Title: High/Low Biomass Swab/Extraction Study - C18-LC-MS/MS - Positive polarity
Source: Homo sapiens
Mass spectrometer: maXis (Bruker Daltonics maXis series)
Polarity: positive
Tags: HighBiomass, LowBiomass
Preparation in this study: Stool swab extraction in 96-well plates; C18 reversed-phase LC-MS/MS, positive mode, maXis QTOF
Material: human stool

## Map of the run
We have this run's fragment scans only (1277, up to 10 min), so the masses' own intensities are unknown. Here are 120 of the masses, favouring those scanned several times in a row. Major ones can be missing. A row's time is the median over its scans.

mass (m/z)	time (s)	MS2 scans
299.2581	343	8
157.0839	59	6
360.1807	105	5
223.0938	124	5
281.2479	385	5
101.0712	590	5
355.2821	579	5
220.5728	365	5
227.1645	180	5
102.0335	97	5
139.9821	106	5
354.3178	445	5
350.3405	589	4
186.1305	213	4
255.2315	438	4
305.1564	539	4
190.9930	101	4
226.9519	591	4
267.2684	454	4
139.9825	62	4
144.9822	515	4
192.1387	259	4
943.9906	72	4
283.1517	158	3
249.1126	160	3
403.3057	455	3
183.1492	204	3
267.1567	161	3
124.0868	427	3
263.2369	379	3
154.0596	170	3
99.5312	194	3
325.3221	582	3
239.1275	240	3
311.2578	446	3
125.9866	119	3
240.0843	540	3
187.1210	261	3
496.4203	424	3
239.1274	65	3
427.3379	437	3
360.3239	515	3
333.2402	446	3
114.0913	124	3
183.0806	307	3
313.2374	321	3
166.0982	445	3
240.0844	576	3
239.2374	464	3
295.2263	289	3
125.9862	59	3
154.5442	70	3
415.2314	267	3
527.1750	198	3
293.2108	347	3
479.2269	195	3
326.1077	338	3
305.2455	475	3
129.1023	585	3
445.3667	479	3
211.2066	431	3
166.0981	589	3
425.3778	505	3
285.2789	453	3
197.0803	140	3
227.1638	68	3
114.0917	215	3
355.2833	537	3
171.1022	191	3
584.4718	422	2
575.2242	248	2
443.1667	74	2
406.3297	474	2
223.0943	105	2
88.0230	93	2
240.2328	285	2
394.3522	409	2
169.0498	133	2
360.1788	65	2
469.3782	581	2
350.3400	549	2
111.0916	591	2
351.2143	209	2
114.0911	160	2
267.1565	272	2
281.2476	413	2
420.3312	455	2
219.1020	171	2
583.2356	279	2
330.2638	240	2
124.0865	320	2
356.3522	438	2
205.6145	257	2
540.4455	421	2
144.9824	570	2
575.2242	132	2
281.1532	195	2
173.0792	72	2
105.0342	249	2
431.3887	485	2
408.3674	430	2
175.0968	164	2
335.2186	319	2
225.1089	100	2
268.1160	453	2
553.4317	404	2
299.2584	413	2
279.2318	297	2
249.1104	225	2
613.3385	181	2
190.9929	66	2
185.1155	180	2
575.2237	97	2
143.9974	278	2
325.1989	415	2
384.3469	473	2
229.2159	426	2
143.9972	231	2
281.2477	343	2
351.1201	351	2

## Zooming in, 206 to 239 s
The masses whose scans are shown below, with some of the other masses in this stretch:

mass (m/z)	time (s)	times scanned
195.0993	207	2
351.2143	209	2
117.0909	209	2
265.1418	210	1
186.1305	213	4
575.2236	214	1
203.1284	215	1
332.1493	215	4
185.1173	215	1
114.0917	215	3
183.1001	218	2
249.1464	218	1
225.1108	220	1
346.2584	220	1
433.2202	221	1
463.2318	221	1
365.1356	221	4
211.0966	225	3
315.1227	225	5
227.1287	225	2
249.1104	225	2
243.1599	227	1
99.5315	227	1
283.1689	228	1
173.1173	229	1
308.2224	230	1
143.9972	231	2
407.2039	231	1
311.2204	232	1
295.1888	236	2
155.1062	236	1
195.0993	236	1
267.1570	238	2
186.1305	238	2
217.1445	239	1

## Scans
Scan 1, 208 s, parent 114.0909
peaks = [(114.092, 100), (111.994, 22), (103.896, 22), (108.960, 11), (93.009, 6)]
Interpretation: Ion formula probably C6H12NO+. A better scan would help confirm this.

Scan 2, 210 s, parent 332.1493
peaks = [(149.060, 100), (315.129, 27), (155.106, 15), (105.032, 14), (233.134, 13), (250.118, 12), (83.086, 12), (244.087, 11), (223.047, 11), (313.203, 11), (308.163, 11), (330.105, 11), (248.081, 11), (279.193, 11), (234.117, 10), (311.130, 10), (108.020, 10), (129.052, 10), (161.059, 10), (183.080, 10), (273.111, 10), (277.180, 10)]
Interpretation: Ion formula probably C18H22NO5+.
Peaks:
- 83.086 C6H11+
- 149.060 C9H9O2+
- 155.106 C9H15O2+
- 161.059 C10H9O2+
- 183.080 C13H11O+
- 273.111 C16H17O4+

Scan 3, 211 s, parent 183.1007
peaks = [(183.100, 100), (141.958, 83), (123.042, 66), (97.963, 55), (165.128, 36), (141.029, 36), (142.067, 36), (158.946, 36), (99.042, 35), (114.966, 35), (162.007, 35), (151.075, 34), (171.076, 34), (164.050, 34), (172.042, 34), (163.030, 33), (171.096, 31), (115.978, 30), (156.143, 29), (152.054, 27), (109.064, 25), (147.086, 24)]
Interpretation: Neutral losses: CH4O to 151.075.

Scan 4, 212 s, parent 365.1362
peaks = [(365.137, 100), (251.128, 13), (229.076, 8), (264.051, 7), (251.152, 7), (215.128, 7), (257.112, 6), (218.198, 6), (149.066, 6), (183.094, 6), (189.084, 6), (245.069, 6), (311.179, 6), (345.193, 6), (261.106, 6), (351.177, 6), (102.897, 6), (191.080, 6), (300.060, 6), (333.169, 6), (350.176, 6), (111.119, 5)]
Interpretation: The ion is C20H22NaO5+. This ion alone may not settle the call.

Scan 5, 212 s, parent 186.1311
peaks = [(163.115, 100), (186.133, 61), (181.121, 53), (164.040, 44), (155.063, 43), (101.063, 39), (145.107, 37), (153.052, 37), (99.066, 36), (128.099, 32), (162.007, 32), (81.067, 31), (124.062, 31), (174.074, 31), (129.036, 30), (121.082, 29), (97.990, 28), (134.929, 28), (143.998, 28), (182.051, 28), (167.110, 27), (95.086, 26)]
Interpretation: Fragments with one fitting formula: 95.086 C7H11+.

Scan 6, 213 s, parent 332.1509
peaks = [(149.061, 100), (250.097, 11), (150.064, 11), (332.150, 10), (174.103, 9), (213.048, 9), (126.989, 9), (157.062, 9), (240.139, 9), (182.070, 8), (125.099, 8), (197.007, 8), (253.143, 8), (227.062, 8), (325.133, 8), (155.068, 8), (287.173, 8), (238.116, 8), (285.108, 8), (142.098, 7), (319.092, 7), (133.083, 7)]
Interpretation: Ion formula probably C18H22NO5+.
Peaks:
- 149.061 C9H9O2+
- 240.139 C16H18NO+
- 332.150 precursor

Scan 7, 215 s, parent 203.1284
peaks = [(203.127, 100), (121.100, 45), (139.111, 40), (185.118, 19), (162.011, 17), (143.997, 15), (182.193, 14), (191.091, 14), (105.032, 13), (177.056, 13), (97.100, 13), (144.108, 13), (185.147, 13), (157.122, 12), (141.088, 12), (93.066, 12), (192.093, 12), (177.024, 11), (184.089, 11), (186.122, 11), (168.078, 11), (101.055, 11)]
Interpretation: The ion is C10H19O4+. Much of the strong signal is not assigned to this ion.

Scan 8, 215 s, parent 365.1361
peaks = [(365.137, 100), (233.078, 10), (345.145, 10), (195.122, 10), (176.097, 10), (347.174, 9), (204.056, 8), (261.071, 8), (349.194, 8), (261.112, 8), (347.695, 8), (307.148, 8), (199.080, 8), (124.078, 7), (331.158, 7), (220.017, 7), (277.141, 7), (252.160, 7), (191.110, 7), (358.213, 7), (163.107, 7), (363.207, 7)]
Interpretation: Ion formula probably C20H22NaO5+. This ion alone may not settle the call.

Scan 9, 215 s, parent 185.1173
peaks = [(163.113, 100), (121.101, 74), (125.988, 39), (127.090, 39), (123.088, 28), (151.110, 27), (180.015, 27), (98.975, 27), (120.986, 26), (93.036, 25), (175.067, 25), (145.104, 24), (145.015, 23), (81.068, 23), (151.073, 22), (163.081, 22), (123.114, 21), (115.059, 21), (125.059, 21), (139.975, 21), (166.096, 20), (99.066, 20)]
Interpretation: Ion formula probably C10H17O3+. Much of the strong signal is not assigned to this ion.

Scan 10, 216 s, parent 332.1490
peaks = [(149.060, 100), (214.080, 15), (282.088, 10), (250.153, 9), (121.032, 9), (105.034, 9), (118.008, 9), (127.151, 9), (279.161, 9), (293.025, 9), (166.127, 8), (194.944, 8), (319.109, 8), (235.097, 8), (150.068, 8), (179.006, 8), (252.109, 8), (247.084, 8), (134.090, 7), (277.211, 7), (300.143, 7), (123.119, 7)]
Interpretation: Ion formula probably C18H22NO5+.
Peaks:
- 105.034 C7H5O+
- 149.060 C9H9O2+
- 235.097 C13H15O4+

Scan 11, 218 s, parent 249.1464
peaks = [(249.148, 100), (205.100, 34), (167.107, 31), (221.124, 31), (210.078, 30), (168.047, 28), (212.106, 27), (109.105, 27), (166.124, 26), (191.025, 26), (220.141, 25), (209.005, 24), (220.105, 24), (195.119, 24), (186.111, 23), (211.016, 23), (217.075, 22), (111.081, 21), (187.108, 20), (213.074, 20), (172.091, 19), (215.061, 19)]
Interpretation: The ion is C13H22NaO3+. This ion alone may not settle the call. Much of the strong signal is not assigned to this ion.

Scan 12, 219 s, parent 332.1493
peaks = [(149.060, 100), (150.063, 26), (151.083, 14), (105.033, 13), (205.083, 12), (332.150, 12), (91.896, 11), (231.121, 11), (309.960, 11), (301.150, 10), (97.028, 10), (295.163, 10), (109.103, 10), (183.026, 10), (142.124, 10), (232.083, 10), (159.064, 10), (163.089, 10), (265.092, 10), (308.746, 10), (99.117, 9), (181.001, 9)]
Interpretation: Ion formula probably C18H22NO5+.
Peaks:
- 97.028 C5H5O2+
- 99.117 C7H15+
- 105.033 C7H5O+
- 142.124 C8H16NO+
- 149.060 C9H9O2+
- 159.064 C7H11O4+
- 332.150 precursor
Structure candidates for C18H18O5 [M+NH4]+, most likely first:
- 0.16 Diethylene glycol dibenzoate, O=C(OCCOCCOC(=O)c1ccccc1)c1ccccc1
- 0.84 something else

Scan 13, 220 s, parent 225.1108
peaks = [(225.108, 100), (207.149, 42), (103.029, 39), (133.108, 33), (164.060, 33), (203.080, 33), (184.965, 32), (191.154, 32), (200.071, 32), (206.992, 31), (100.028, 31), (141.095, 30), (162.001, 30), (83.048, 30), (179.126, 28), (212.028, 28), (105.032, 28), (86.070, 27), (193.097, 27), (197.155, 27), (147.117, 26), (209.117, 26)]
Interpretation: Ion formula probably C10H18NaO4+. This ion alone may not settle the call. Much of the strong signal is not assigned to this ion.

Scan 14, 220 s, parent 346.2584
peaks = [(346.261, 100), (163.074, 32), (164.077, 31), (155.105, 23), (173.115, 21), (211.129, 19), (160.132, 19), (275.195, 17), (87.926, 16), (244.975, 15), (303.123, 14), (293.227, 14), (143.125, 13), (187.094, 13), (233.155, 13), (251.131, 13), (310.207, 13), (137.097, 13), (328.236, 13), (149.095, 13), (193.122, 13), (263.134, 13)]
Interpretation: Ion formula probably C18H36NO5+. A better scan would help confirm this. Much of the strong signal is not assigned to this ion.

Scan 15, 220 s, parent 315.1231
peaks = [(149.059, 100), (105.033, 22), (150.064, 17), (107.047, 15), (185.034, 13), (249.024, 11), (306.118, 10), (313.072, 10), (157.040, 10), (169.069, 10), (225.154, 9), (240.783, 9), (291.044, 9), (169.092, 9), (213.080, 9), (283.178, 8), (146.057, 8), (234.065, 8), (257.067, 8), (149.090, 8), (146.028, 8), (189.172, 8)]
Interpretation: Ion formula probably C18H19O5+.
Peaks:
- 105.033 C7H5O+
- 149.059 C9H9O2+
Structure candidates for C18H18O5 [M+H]+, most likely first:
- 0.43 Diethylene glycol dibenzoate, O=C(OCCOCCOC(=O)c1ccccc1)c1ccccc1
- 0.57 something else

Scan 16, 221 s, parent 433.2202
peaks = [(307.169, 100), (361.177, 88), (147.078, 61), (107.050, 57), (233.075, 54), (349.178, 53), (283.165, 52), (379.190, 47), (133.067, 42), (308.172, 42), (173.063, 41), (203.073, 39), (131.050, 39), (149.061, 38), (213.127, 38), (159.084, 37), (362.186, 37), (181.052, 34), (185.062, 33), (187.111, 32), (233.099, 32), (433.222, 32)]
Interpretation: Ion formula probably C24H33O7+. A better scan would help confirm this. Much of the strong signal is not assigned to this ion.

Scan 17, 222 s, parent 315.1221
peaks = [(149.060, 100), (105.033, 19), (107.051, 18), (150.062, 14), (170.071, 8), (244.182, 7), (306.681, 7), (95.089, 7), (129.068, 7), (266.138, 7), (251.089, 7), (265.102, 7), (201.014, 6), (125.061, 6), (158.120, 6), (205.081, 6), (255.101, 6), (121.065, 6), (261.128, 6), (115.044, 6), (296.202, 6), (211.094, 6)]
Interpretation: [M+H]+ of C18H18O5; a weak lead is Diethylene glycol dibenzoate, O=C(OCCOCCOC(=O)c1ccccc1)c1ccccc1 or something close to it. A better scan would help confirm this.
Peaks:
- 105.033 C7H5O+
- 121.065 C8H9O+
- 125.061 C7H9O2+
- 149.060 C9H9O2+
- 251.089 C13H15O5+
- 255.101 C16H15O3+
Structure candidates for C18H18O5 [M+H]+, most likely first:
- 0.31 Diethylene glycol dibenzoate, O=C(OCCOCCOC(=O)c1ccccc1)c1ccccc1
- 0.69 something else

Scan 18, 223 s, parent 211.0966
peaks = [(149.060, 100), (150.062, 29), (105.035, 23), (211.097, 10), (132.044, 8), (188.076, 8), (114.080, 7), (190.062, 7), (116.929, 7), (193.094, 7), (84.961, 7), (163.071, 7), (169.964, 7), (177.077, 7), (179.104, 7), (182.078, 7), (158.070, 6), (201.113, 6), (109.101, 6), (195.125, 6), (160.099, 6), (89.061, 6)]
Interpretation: C11H15O4+; most likely C11H14O4 as [M+H]+. No structure assigned.
Peaks:
- 89.061 C4H9O2+
- 105.035 C7H5O+
- 109.101 C8H13+
- 149.060 C9H9O2+
- 211.097 precursor
Structure candidates for C11H14O4 [M+H]+, most likely first:
- 0.34 2-(2-Hydroxyethoxy)ethyl benzoate, O=C(OCCOCCO)c1ccccc1
- 0.66 something else

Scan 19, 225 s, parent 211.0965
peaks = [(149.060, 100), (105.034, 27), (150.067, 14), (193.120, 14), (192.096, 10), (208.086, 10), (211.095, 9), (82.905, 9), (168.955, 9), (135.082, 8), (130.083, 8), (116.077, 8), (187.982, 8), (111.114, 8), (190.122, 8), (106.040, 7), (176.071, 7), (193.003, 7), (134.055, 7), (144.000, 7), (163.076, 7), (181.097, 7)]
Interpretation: C11H15O4+; most likely C11H14O4 as [M+H]+. No structure assigned.
Peaks:
- 105.034 C7H5O+
- 135.082 C9H11O+
- 149.060 C9H9O2+
- 163.076 C10H11O2+
- 211.095 precursor
Structure candidates for C11H14O4 [M+H]+, most likely first:
- 0.29 2-(2-Hydroxyethoxy)ethyl benzoate, O=C(OCCOCCO)c1ccccc1
- 0.03 3-(2,3-dihydro-1,4-benzodioxin-6-yl)propane-1,1-diol, OC(O)CCc1ccc2c(c1)OCCO2
- 0.68 something else

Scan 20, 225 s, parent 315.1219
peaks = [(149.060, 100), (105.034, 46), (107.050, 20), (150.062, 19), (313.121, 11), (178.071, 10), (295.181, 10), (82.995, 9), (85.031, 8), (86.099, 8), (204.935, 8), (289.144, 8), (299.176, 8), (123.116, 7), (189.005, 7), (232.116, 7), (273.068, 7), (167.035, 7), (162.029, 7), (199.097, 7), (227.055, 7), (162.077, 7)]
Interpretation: [M+H]+ of C18H18O5; a weak lead is Diethylene glycol dibenzoate, O=C(OCCOCCOC(=O)c1ccccc1)c1ccccc1 or something close to it.
Peaks:
- 105.034 C7H5O+
- 107.050 C7H7O+
- 149.060 C9H9O2+
- 167.035 C8H7O4+
- 199.097 C10H15O4+
Structure candidates for C18H18O5 [M+H]+, most likely first:
- 0.43 Diethylene glycol dibenzoate, O=C(OCCOCCOC(=O)c1ccccc1)c1ccccc1
- 0.57 something else

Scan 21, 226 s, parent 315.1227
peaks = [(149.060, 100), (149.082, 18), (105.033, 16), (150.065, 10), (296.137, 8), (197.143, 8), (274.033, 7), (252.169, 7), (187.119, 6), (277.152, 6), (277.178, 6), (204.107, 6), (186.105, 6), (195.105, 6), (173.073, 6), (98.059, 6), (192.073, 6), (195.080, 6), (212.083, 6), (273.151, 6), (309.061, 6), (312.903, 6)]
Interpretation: [M+H]+ of C18H18O5; a weak lead is Diethylene glycol dibenzoate, O=C(OCCOCCOC(=O)c1ccccc1)c1ccccc1 or something close to it.
Peaks:
- 105.033 C7H5O+
- 149.060 C9H9O2+
- 149.082 C6H13O4+
- 195.080 C14H11O+
Structure candidates for C18H18O5 [M+H]+, most likely first:
- 0.43 Diethylene glycol dibenzoate, O=C(OCCOCCOC(=O)c1ccccc1)c1ccccc1
- 0.57 something else

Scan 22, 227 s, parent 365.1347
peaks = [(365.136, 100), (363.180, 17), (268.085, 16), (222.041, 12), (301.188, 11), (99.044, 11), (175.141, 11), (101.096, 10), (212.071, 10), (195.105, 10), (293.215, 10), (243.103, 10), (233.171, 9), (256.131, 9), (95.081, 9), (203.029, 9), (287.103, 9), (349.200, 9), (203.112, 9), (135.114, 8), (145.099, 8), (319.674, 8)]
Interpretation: Ion formula probably C20H22NaO5+. This ion alone may not settle the call.

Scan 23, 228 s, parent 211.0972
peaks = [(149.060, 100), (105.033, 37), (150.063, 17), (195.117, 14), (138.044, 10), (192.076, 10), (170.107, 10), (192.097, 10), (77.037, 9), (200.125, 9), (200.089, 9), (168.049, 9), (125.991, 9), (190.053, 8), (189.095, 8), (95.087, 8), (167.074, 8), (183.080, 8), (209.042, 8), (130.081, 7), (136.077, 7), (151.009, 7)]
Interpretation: Ion formula probably C11H15O4+.
Peaks:
- 105.033 C7H5O+
- 149.060 C9H9O2+
Structure candidates for C11H14O4 [M+H]+, most likely first:
- 0.13 2-(2-Hydroxyethoxy)ethyl benzoate, O=C(OCCOCCO)c1ccccc1
- 0.87 something else

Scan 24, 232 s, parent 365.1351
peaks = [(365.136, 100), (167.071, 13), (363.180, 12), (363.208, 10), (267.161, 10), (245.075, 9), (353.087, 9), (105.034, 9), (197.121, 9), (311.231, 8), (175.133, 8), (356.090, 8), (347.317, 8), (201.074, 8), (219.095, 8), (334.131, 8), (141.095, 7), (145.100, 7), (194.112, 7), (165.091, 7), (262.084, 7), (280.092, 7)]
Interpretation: The ion is C20H22NaO5+. This ion alone may not settle the call.

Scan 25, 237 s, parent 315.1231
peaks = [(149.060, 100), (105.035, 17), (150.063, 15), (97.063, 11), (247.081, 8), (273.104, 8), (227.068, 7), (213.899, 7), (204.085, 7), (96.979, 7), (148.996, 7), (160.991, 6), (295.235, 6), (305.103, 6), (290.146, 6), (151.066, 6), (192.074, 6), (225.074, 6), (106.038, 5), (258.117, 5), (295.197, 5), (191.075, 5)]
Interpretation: Ion formula probably C18H19O5+.
Peaks:
- 105.035 C7H5O+
- 149.060 C9H9O2+
Structure candidates for C18H18O5 [M+H]+, most likely first:
- 0.40 Diethylene glycol dibenzoate, O=C(OCCOCCOC(=O)c1ccccc1)c1ccccc1
- 0.60 something else

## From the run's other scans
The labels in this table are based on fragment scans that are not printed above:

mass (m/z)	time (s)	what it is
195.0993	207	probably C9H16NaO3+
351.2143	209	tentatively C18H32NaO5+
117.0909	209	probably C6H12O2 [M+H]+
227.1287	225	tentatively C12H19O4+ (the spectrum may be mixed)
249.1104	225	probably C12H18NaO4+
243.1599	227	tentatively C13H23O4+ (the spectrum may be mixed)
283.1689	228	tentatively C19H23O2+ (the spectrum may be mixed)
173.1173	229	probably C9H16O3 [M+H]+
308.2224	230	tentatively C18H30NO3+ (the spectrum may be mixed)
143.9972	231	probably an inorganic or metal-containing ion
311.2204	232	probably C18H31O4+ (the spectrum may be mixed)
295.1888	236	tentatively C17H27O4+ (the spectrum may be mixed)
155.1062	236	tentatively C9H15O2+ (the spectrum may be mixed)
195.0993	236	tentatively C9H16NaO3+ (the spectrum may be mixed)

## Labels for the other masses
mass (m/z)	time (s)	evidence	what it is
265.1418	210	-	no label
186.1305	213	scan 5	no label
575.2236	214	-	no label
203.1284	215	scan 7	probably C10H19O4+ (the spectrum may be mixed)
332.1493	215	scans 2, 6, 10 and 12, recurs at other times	tentatively C18H22NO5+ (perhaps background, or a peak's tail)
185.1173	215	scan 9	tentatively C10H17O3+ (the spectrum may be mixed)
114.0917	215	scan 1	tentatively C6H12NO+
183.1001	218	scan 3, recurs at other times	no label (perhaps background, or a peak's tail)
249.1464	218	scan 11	probably C13H22NaO3+ (the spectrum may be mixed)
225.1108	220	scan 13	tentatively C10H18NaO4+ (the spectrum may be mixed)
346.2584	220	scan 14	tentatively C18H36NO5+ (the spectrum may be mixed)
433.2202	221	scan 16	tentatively C24H33O7+ (the spectrum may be mixed)
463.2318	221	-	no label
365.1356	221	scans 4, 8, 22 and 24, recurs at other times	probably C20H22NaO5+ (perhaps background, or a peak's tail)
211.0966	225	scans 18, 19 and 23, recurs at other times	probably C11H14O4 [M+H]+ (perhaps background, or a peak's tail)
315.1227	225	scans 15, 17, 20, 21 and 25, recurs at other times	tentatively Diethylene glycol dibenzoate or an isomer, C18H18O5 [M+H]+, usually a lab contaminant (perhaps background, or a peak's tail)
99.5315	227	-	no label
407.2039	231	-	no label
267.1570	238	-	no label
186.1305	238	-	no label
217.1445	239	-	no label